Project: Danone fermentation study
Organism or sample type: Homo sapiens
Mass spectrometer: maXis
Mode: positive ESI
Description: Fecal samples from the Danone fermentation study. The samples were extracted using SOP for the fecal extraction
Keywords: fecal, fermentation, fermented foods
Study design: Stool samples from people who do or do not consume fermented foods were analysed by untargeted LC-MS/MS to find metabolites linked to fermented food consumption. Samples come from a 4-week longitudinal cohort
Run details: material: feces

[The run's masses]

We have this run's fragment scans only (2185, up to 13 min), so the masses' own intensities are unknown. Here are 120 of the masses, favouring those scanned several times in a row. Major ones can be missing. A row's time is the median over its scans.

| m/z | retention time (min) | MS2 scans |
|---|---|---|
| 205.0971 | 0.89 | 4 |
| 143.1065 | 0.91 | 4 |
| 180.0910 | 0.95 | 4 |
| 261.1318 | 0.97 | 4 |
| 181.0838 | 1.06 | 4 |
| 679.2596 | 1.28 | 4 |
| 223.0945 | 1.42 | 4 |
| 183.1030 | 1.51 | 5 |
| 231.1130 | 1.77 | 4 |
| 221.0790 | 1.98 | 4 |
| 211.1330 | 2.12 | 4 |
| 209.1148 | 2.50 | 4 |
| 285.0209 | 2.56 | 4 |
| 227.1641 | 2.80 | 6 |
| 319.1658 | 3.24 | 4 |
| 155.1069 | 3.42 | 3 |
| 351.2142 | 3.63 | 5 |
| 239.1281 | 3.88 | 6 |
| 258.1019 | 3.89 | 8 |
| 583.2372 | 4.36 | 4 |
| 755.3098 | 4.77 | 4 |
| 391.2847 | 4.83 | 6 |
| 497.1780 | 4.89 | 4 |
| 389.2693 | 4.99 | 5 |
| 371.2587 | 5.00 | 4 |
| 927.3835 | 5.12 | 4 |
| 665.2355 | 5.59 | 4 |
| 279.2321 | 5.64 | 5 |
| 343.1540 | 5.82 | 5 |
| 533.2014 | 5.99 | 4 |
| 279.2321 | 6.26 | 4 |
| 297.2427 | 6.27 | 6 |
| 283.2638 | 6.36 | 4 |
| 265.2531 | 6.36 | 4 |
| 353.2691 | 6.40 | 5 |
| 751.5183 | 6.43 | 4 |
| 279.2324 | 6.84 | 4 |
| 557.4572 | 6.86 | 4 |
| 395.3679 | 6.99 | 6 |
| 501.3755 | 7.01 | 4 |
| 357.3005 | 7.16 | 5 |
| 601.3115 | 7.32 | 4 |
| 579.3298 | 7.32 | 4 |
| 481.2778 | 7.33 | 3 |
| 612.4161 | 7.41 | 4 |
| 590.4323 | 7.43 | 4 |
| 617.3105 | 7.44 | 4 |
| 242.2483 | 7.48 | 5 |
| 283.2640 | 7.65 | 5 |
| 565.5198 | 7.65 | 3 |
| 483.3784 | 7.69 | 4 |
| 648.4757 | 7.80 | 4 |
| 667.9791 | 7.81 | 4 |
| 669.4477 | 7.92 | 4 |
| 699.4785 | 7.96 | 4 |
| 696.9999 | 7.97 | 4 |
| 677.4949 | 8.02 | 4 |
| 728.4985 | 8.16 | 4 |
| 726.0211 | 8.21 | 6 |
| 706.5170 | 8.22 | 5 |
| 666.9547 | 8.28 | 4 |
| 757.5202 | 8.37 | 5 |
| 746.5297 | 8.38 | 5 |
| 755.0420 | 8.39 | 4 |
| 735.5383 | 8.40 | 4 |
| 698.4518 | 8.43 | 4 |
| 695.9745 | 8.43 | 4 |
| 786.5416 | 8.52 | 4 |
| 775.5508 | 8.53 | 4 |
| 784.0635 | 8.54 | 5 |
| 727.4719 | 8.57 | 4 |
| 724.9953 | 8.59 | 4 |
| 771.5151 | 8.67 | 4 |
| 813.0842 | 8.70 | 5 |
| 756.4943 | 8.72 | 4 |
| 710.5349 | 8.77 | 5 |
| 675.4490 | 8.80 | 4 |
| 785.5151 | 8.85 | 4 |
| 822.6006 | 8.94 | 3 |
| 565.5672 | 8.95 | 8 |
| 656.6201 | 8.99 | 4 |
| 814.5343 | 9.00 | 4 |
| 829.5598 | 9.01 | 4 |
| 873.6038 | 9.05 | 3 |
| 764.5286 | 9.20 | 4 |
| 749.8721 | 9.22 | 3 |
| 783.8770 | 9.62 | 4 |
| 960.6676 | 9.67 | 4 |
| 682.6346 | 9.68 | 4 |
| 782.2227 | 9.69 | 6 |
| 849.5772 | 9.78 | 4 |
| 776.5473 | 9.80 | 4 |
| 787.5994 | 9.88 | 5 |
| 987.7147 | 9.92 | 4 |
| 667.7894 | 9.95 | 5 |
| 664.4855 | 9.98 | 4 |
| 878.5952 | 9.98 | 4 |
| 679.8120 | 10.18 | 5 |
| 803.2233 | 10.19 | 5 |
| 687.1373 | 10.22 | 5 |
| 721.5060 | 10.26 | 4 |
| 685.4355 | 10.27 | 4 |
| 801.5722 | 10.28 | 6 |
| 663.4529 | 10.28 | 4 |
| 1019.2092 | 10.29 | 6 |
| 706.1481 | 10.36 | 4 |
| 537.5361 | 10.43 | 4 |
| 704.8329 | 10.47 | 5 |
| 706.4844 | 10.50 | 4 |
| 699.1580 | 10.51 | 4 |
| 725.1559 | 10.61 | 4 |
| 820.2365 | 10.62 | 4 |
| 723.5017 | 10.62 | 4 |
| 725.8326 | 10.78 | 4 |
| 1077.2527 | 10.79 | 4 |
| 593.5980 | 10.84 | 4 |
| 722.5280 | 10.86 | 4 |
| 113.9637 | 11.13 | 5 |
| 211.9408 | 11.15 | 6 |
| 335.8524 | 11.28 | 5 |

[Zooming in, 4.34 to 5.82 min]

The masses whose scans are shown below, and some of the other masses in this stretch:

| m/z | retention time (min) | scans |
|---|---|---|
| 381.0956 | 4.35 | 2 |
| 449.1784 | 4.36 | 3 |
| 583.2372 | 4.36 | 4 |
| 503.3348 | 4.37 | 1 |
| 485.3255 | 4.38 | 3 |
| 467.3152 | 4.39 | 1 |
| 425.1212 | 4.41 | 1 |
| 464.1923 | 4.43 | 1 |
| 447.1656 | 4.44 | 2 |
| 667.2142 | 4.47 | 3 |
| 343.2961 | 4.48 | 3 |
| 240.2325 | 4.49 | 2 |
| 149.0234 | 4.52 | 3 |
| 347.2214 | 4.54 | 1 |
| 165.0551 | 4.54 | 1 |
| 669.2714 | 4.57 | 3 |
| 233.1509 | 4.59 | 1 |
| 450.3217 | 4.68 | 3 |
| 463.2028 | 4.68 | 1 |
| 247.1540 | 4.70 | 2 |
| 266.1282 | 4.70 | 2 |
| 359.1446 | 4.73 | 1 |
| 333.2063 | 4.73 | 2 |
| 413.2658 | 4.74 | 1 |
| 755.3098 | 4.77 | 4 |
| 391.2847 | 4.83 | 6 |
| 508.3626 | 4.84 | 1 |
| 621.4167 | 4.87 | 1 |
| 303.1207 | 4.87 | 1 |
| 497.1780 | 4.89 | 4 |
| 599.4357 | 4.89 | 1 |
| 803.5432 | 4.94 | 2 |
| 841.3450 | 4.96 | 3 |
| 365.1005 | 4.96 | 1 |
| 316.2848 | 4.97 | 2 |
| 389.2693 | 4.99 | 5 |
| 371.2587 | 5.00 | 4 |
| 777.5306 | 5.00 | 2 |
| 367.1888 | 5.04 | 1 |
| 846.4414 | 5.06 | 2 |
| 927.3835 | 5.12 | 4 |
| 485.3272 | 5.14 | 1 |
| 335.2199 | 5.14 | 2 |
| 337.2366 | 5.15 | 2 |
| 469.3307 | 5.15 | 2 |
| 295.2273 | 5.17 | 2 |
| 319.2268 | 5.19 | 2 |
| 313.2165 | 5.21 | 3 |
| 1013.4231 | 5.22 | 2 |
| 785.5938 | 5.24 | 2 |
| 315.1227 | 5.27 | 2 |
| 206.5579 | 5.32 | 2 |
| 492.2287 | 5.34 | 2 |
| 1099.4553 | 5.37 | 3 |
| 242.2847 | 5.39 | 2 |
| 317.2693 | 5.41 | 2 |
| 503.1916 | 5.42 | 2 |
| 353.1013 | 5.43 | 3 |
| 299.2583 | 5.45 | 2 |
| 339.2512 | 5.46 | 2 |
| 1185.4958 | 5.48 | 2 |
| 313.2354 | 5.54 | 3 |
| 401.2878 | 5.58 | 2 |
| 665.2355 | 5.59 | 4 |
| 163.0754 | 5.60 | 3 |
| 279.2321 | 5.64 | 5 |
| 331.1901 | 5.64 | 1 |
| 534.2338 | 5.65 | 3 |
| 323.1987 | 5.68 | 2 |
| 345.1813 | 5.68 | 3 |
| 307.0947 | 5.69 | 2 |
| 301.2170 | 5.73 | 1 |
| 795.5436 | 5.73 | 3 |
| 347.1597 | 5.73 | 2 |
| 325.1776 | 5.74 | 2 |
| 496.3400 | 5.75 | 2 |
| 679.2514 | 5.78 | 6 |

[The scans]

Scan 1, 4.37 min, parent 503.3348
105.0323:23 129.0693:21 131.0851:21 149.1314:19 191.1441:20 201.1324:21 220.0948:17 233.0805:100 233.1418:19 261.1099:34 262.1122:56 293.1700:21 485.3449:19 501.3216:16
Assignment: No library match. No formula scored well. Small ions: 131.0851 C10H11+, 129.0693 C10H9+.

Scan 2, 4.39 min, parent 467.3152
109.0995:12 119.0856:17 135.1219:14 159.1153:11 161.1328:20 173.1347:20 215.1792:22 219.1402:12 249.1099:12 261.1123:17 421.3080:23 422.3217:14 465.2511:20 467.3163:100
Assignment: Ion formula probably C30H43O4+. This ion alone may not settle the call.

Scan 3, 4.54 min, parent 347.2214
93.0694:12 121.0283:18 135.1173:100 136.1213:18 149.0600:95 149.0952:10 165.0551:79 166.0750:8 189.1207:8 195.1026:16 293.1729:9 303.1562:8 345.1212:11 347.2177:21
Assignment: Ion formula probably C21H31O4+. Confidence 0.87.
Annotated peaks:
347.2177 C21H31O4+ (precursor)
165.0551 C9H9O3+
149.0952 C10H13O+
149.0600 C9H9O2+
135.1173 C10H15+
121.0283 C7H5O2+
93.0694 C7H9+

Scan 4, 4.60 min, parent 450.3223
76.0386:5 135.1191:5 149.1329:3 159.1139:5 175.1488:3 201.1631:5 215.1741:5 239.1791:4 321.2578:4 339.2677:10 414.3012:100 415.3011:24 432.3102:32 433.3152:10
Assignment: [M+H]+ of C26H43NO5: Glycoursodeoxycholic acid, CC(CCC(=O)NCC(=O)O)C1CCC2C3C(O)CC4CC(O)CCC4(C)C3CCC12C, or an isomer much like it. Confidence 0.97.
Annotated peaks:
432.3102 C26H42NO4+ (loss of H2O)
414.3012 C26H40NO3+ (loss of 2 H2O)
339.2677 C24H35O+
239.1791 C18H23+
201.1631 C15H21+
76.0386 C2H6NO2+

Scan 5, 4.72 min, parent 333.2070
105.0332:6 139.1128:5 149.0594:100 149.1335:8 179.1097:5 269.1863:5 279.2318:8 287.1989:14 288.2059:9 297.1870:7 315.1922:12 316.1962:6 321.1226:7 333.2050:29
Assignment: The ion is C20H29O4+. Confidence 0.98.
Annotated peaks:
333.2050 C20H29O4+ (precursor)
149.0594 C9H9O2+
105.0332 C7H5O+

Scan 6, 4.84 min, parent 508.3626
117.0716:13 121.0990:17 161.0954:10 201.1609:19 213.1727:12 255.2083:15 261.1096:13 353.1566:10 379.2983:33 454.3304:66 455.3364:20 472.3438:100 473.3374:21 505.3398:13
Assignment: Ion formula probably C29H50NO6+. A better scan would help confirm this.

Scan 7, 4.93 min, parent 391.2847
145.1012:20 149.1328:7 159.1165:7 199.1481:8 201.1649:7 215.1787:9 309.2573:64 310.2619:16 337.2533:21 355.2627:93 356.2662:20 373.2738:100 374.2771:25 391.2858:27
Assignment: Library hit: 12-Ketolithocholic acid; C24H38O4; [M+H]+; CC(CCC(=O)O)C1CCC2C3CCC4CC(O)CCC4(C)C3CC(=O)C12C.
Annotated peaks:
391.2858 C24H39O4+ (precursor)
373.2738 C24H37O3+ (loss of H2O)
355.2627 C24H35O2+ (loss of 2 H2O)
337.2533 C24H33O+ (loss of 3 H2O)
309.2573 C23H33+
215.1787 C16H23+
199.1481 C15H19+
149.1328 C11H17+
145.1012 C11H13+

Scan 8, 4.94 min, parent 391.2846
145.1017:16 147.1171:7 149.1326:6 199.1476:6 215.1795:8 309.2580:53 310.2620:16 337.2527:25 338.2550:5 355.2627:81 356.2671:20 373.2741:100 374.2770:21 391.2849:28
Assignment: C24H38O4, seen as [M+H]+. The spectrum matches 12-Ketolithocholic acid, CC(CCC(=O)O)C1CCC2C3CCC4CC(O)CCC4(C)C3CC(=O)C12C (MSI level 2).
Annotated peaks:
391.2849 C24H39O4+ (precursor)
373.2741 C24H37O3+ (loss of H2O)
355.2627 C24H35O2+ (loss of 2 H2O)
337.2527 C24H33O+ (loss of 3 H2O)
309.2580 C23H33+
215.1795 C16H23+
199.1476 C15H19+
149.1326 C11H17+
145.1017 C11H13+

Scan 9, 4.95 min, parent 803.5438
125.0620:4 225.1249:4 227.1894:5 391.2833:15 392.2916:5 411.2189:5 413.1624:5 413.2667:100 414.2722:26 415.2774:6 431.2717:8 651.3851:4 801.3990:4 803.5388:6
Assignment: The ion is C48H76NaO8+. Confidence 0.99. Likely class: Steroids and steroid derivatives.
Annotated peaks:
803.5388 C48H76NaO8+ (precursor)
651.3851 C37H56NaO8+
413.2667 C24H38NaO4+
391.2833 C24H39O4+
225.1249 C14H18NaO+

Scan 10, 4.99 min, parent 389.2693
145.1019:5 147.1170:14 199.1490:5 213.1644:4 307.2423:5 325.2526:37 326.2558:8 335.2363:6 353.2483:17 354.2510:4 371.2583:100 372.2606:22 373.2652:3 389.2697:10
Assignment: The ion is C24H37O4+. Confidence 1.00.
Annotated peaks:
389.2697 C24H37O4+ (precursor)
371.2583 C24H35O3+ (loss of H2O)
353.2483 C24H33O2+ (loss of 2 H2O)
335.2363 C24H31O+ (loss of 3 H2O)
325.2526 C23H33O+ (loss of CH2O2 + H2O)
307.2423 C23H31+
147.1170 C11H15+
145.1019 C11H13+

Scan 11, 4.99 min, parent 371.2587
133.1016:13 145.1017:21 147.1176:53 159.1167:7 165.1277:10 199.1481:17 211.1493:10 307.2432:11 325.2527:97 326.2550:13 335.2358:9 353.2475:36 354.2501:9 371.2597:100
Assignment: The ion is C24H35O3+. Confidence 1.00. Likely class: Steroids and steroid derivatives.
Annotated peaks:
371.2597 C24H35O3+ (precursor)
353.2475 C24H33O2+ (loss of H2O)
335.2358 C24H31O+ (loss of 2 H2O)
325.2527 C23H33O+ (loss of CH2O2)
199.1481 C15H19+
165.1277 C11H17O+
159.1167 C12H15+
147.1176 C11H15+
145.1017 C11H13+
133.1016 C10H13+
Possible structures for C24H34O3 [M+H]+ (probability):
0.10 CC(CCC(=O)O)C1CCC2C3C=CC4C=CCCC4(C)C3CC(=O)C12C (in silico)
0.04 3-Oxo-5beta-chola-8(14),11-dien-24-oic Acid, CC(CCC(=O)O)C1CCC2=C3CCC4CC(=O)CCC4(C)C3C=CC21C
0.86 something else

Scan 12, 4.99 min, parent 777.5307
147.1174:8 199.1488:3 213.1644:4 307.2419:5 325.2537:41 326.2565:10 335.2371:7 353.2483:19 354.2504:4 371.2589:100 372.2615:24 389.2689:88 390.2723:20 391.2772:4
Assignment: The ion is C48H73O8+. Confidence 1.00.
Annotated peaks:
389.2689 C24H37O4+
371.2589 C24H35O3+
353.2483 C24H33O2+
335.2371 C24H31O+
307.2419 C23H31+
147.1174 C11H15+

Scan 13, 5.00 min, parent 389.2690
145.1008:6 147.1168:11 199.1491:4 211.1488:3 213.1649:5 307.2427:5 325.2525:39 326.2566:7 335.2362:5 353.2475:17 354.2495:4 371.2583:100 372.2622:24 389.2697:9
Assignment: The ion is C24H37O4+. Confidence 1.00.
Annotated peaks:
389.2697 C24H37O4+ (precursor)
371.2583 C24H35O3+ (loss of H2O)
353.2475 C24H33O2+ (loss of 2 H2O)
335.2362 C24H31O+ (loss of 3 H2O)
325.2525 C23H33O+ (loss of CH2O2 + H2O)
307.2427 C23H31+
147.1168 C11H15+
145.1008 C11H13+

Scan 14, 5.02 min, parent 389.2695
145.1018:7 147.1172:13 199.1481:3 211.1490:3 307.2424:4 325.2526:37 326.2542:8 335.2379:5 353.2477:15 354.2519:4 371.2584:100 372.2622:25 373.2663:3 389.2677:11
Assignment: The ion is C24H37O4+. Confidence 1.00.
Annotated peaks:
389.2677 C24H37O4+ (precursor)
371.2584 C24H35O3+ (loss of H2O)
353.2477 C24H33O2+ (loss of 2 H2O)
335.2379 C24H31O+ (loss of 3 H2O)
325.2526 C23H33O+ (loss of CH2O2 + H2O)
307.2424 C23H31+
147.1172 C11H15+
145.1018 C11H13+

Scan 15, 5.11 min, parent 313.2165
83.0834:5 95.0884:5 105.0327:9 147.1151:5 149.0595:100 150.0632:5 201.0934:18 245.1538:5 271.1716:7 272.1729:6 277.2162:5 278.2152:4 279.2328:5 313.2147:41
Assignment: The ion is C21H29O2+. Confidence 0.93.
Annotated peaks:
313.2147 C21H29O2+ (precursor)
245.1538 C16H21O2+ (loss of C5H8)
149.0595 C9H9O2+
105.0327 C7H5O+

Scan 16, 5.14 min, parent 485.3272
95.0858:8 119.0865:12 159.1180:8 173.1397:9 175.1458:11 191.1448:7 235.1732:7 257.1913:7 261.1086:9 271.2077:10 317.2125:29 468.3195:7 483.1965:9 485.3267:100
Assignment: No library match. No formula scored well. Small ions: 173.1397 C7H17N4O+, 95.0858 C7H11+.

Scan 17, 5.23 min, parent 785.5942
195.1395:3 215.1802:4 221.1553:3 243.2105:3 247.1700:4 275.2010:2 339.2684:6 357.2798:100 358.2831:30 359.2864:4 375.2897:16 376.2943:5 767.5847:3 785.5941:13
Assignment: The ion is C48H81O8+. Confidence 1.00.
Annotated peaks:
785.5941 C48H81O8+ (precursor)
375.2897 C24H39O3+
357.2798 C24H37O2+
339.2684 C24H35O+

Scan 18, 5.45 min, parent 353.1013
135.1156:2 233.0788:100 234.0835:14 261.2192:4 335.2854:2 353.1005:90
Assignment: Ion C18H18NaO6+, likely [M+Na]+ of C18H18O6; structure open. A better scan would help confirm this. Confidence 0.82.
Annotated peaks:
353.1005 C18H18NaO6+ (precursor)
233.0788 C11H14NaO4+
Possible structures for C18H18O6 [M+Na]+ (probability):
0.18 O=C(OCCOCCOC(=O)c1ccccc1O)c1ccccc1 (in silico)
0.82 something else

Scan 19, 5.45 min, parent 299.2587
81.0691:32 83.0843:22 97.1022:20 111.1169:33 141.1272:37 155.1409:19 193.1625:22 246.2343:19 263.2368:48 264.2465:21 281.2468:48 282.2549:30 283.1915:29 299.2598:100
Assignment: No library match. Formula candidates: C18H35O3+, score 0.86. If C18H35O3+: peaks explained: 281.2468 C18H33O2+, 263.2368 C18H31O+, 141.1272 C9H17O+, 111.1169 C8H15+, 81.0691 C6H9+. Neutral losses: H2O to 281.2468, 2 H2O to 263.2368.

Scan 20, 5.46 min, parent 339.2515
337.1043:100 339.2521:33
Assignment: Ion formula probably C18H36NaO4+. Some main peaks are unassigned, so the spectrum may be mixed.

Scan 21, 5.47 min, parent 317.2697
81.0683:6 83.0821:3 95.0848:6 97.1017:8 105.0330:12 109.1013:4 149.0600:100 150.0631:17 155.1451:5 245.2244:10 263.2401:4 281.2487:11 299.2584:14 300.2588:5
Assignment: Ion C18H37O4+, likely [M+H]+ of C18H36O4; structure open.

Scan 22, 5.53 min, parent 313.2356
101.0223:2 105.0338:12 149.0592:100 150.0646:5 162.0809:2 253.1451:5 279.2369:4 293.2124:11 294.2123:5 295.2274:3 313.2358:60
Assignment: The ion is C16H34NaO4+. This ion alone may not settle the call.

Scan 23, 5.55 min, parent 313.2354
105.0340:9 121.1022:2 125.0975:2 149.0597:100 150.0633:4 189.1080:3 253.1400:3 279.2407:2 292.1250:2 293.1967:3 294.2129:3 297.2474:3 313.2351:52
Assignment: The ion is C16H34NaO4+. This ion alone may not settle the call.

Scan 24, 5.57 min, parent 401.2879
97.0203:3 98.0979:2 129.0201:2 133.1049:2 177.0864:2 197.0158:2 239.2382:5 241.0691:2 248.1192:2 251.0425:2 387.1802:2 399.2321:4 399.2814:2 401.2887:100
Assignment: Ion formula probably C20H42NaO6+. This ion alone may not settle the call.

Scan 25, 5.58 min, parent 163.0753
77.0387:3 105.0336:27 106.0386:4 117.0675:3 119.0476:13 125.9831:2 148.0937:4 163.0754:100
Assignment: The ion is C10H11O2+. A better scan would help confirm this. Confidence 0.96.
Annotated peaks:
163.0754 C10H11O2+ (precursor)
105.0336 C7H5O+ (loss of C3H6O)
77.0387 C6H5+ (loss of C4H6O2)
Possible structures for C10H10O2 [M+H]+ (probability):
0.07 Benzoylacetone, CC(=O)CC(=O)c1ccccc1
0.06 Spiro[bicyclo[4.2.0]octa-1,3,5-triene-7,2'-[1,3]dioxolane], c1ccc2c(c1)CC21OCCO1
0.04 Allyl benzoate, C=CCOC(=O)c1ccccc1
0.83 something else

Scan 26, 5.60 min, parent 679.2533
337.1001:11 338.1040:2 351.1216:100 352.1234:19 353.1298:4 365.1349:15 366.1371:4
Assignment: Ion formula probably C38H40NaO10+. Confidence 0.60.
Annotated peaks:
365.1349 C20H22NaO5+
351.1216 C21H19O5+

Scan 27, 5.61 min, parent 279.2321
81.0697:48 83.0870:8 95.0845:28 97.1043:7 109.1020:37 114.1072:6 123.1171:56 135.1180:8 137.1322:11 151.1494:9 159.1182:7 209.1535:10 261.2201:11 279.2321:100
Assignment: The ion is C18H31O2+. A better scan would help confirm this. Confidence 0.95.
Annotated peaks:
279.2321 C18H31O2+ (precursor)
209.1535 C13H21O2+ (loss of C5H10)
137.1322 C10H17+
123.1171 C9H15+
109.1020 C8H13+
95.0845 C7H11+
81.0697 C6H9+

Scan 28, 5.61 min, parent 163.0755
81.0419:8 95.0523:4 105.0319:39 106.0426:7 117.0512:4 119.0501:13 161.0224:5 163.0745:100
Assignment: Ion C10H11O2+, likely [M+H]+ of C10H10O2; structure open.

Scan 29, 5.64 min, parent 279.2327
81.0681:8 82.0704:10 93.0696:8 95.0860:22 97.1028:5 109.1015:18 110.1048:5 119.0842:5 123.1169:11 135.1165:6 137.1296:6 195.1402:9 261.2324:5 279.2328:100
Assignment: The ion is C18H31O2+.

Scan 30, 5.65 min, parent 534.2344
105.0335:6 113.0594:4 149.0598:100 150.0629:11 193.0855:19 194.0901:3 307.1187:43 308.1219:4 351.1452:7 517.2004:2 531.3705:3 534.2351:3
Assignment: Ion C27H36NO10+, likely [M+NH4]+ of C27H32O10; structure open. Confidence 0.98.
Annotated peaks:
534.2351 C27H36NO10+ (precursor)
193.0855 C11H13O3+
149.0598 C9H9O2+
105.0335 C7H5O+
Possible structures for C27H32O10 [M+NH4]+ (probability):
0.20 O=C(CCCC(=O)OCCOCCOC(=O)c1ccccc1)OCCOCCOC(=O)c1ccccc1 (in silico)
0.80 something else

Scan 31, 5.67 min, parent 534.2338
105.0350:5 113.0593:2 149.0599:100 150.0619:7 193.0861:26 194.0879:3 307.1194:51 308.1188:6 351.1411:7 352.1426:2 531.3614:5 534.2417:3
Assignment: Ion formula probably C27H36NO10+. This ion alone may not settle the call. Confidence 0.58.
Annotated peaks:
307.1194 C19H17NO3+•
193.0861 C11H13O3+
149.0599 C9H9O2+

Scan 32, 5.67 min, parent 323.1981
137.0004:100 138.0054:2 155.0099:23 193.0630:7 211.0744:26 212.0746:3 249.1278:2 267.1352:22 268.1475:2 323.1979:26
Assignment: Likely butyl 3-dibutoxyphosphorylpropanoate, CCCCOC(=O)CCP(=O)(OCCCC)OCCCC (C15H31O5P, [M+H]+). Confidence 0.73.
Annotated peaks:
323.1979 C15H32O5P+ (precursor)
267.1352 C11H24O5P+ (loss of C4H8)
193.0630 C7H14O4P+
155.0099 C3H8O5P+
137.0004 C3H6O4P+
Possible structures for C15H31O5P [M+H]+ (probability):
0.73 butyl 3-dibutoxyphosphorylpropanoate, CCCCOC(=O)CCP(=O)(OCCCC)OCCCC
0.27 something else

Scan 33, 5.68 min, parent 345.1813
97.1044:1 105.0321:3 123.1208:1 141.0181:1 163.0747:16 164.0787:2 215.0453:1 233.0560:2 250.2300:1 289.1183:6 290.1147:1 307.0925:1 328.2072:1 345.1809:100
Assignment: Appears at about the same time as scan 32, and together they fit one molecule, C15H31O5P, as [M+H]+ there and [M+Na]+ here. From this scan alone: The ion is C19H25N2O4+. A better scan would help confirm this. Confidence 0.93.
Annotated peaks:
345.1809 C19H25N2O4+ (precursor)
289.1183 C15H17N2O4+ (loss of C4H8)
233.0560 C11H9N2O4+
215.0453 C11H7N2O3+
163.0747 C10H11O2+

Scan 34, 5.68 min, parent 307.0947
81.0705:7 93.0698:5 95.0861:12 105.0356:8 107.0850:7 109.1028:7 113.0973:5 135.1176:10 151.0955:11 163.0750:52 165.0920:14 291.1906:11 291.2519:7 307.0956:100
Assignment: Ion formula probably C17H16NaO4+. A better scan would help confirm this. Confidence 0.84.
Annotated peaks:
307.0956 C17H16NaO4+ (precursor)
163.0750 C10H11O2+
107.0850 C8H11+
95.0861 C7H11+
93.0698 C7H9+
81.0705 C6H9+
Possible structures for C17H16O4 [M+Na]+ (probability):
0.25 Flavokawain b, COc1cc(O)c(C(=O)C=Cc2ccccc2)c(OC)c1
0.04 COc1cc(O)c2c(c1C)OC(c1ccccc1)CC2=O
0.04 COc1cc2c(c(O)c1C)C(=O)CC(c1ccccc1)O2
0.03 Alpinetin Methyl Ether, COc1cc(OC)c2c(c1)OC(c1ccccc1)CC2=O
0.03 3-(2,4-dimethoxyphenyl)-1-(2-hydroxyphenyl)prop-2-en-1-one, COc1ccc(C=CC(=O)c2ccccc2O)c(OC)c1
0.61 something else

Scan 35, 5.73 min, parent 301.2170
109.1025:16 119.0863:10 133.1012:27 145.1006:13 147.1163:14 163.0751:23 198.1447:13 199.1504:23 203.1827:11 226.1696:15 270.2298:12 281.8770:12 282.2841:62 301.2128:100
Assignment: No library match. No formula scored well. Small ions: 147.1163 C11H15+, 145.1006 C11H13+, 133.1012 C10H13+.

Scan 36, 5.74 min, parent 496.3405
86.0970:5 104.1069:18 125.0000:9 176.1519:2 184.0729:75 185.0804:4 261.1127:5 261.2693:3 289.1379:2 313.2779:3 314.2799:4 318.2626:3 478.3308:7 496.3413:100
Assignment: Level 3: LPC 16:0 | C24H50NO7P | [M+H]+. The spectrum gives chain length, not branching or attachment site.
Annotated peaks:
496.3413 C24H51NO7P+ (precursor)
185.0804 C9H13O4+
184.0729 C5H15NO4P+
125.0000 C2H6O4P+
104.1069 C5H14NO+
86.0970 C5H12N+

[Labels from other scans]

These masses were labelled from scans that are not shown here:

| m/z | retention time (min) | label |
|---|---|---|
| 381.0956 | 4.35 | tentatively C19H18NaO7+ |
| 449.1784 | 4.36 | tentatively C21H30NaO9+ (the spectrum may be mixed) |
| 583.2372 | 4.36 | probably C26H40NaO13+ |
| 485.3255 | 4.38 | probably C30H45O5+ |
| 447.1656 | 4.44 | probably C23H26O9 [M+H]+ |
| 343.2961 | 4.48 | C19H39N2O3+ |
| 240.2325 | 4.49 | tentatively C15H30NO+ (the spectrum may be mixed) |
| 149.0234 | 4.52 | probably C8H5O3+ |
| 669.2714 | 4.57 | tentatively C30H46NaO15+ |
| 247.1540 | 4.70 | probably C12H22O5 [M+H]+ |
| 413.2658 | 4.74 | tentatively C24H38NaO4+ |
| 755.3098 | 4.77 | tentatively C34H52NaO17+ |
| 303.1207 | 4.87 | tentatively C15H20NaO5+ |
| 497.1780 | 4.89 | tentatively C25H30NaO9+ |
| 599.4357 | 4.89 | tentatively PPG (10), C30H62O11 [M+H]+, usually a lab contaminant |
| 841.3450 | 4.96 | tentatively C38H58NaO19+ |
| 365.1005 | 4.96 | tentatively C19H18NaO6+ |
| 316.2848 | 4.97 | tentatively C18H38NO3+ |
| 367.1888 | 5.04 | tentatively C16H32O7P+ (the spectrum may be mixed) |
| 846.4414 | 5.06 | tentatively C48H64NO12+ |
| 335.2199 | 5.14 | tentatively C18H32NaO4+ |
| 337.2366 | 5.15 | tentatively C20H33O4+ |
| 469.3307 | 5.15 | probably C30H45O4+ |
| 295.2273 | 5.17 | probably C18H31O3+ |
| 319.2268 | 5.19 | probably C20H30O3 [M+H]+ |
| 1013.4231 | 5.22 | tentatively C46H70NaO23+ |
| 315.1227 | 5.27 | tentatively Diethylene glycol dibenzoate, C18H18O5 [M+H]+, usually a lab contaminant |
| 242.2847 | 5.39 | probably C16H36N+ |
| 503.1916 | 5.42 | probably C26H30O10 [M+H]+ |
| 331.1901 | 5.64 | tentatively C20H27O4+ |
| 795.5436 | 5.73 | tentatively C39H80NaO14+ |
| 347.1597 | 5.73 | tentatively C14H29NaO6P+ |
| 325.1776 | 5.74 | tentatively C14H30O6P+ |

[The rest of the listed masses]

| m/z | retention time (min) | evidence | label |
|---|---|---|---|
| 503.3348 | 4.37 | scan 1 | unknown |
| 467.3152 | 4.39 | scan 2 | tentatively C30H43O4+ |
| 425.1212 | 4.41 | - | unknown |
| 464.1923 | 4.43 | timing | probably [M+NH4]+ of the molecule that gives 447.1656 (C23H26O9) |
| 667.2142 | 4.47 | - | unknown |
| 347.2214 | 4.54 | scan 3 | tentatively C21H31O4+ |
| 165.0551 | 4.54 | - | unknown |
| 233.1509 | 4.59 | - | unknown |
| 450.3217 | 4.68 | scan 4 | Glycoursodeoxycholic acid or an isomer, C26H43NO5 [M+H]+ |
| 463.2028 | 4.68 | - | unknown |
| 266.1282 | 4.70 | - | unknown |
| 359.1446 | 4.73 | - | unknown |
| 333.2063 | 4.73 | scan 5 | C20H29O4+ |
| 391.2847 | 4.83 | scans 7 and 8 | putatively 12-Ketolithocholic acid, C24H38O4 [M+H]+ |
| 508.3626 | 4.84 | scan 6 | tentatively C29H50NO6+ |
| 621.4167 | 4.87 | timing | probably [M+Na]+ of the molecule that gives 599.4357 (tentatively PPG (10)), usually a lab contaminant |
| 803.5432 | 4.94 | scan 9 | C48H76NaO8+ |
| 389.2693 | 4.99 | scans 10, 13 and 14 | C24H37O4+ |
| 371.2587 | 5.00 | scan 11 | C24H35O3+ |
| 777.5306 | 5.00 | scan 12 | C48H73O8+ |
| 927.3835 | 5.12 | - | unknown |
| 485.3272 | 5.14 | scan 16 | unknown |
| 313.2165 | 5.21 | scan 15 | C21H29O2+ |
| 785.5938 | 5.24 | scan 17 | C48H81O8+ |
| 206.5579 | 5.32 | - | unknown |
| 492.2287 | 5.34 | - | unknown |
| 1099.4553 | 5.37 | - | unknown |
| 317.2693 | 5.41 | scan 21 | probably C18H36O4 [M+H]+ |
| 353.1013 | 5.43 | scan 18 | probably C18H18O6 [M+Na]+ |
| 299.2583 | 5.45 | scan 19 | unknown |
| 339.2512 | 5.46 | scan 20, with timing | probably [M+Na]+ of the molecule that gives 317.2693 (C18H36O4) |
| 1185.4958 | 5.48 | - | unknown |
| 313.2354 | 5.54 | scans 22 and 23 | probably C16H34NaO4+ |
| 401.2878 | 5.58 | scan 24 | tentatively C20H42NaO6+ |
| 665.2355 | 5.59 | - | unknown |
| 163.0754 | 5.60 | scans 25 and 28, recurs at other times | probably C10H10O2 [M+H]+ (perhaps background, or a peak's tail) |
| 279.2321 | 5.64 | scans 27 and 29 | probably C18H31O2+ |
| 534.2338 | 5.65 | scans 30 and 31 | probably C27H32O10 [M+NH4]+ |
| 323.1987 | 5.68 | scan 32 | likely butyl 3-dibutoxyphosphorylpropanoate, C15H31O5P [M+H]+, usually a lab contaminant |
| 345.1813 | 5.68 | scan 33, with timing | probably C19H25N2O4+, though it may just be [M+Na]+ of the molecule that gives 323.1987 (likely butyl 3-dibutoxyphosphorylpropanoate), usually a lab contaminant |
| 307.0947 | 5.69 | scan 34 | tentatively C17H16NaO4+ |
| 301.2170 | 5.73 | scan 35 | unknown |
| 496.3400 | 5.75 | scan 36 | LPC 16:0, C24H50NO7P [M+H]+ |
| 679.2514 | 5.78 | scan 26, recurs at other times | tentatively C38H40NaO10+ (perhaps background, or a peak's tail) |

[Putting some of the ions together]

- At 4.44 min, 2 masses probably come from one molecule, C23H26O9: 447.1656 [M+H]+ and 464.1923 [M+NH4]+.
- At 4.89 min, 2 masses probably come from one molecule, tentatively PPG (10) (C30H62O11), usually a lab contaminant: 599.4357 [M+H]+ and 621.4167 [M+Na]+.
- At 5.41 min, 2 masses probably come from one molecule, C18H36O4: 317.2693 [M+H]+ and 339.2512 [M+Na]+.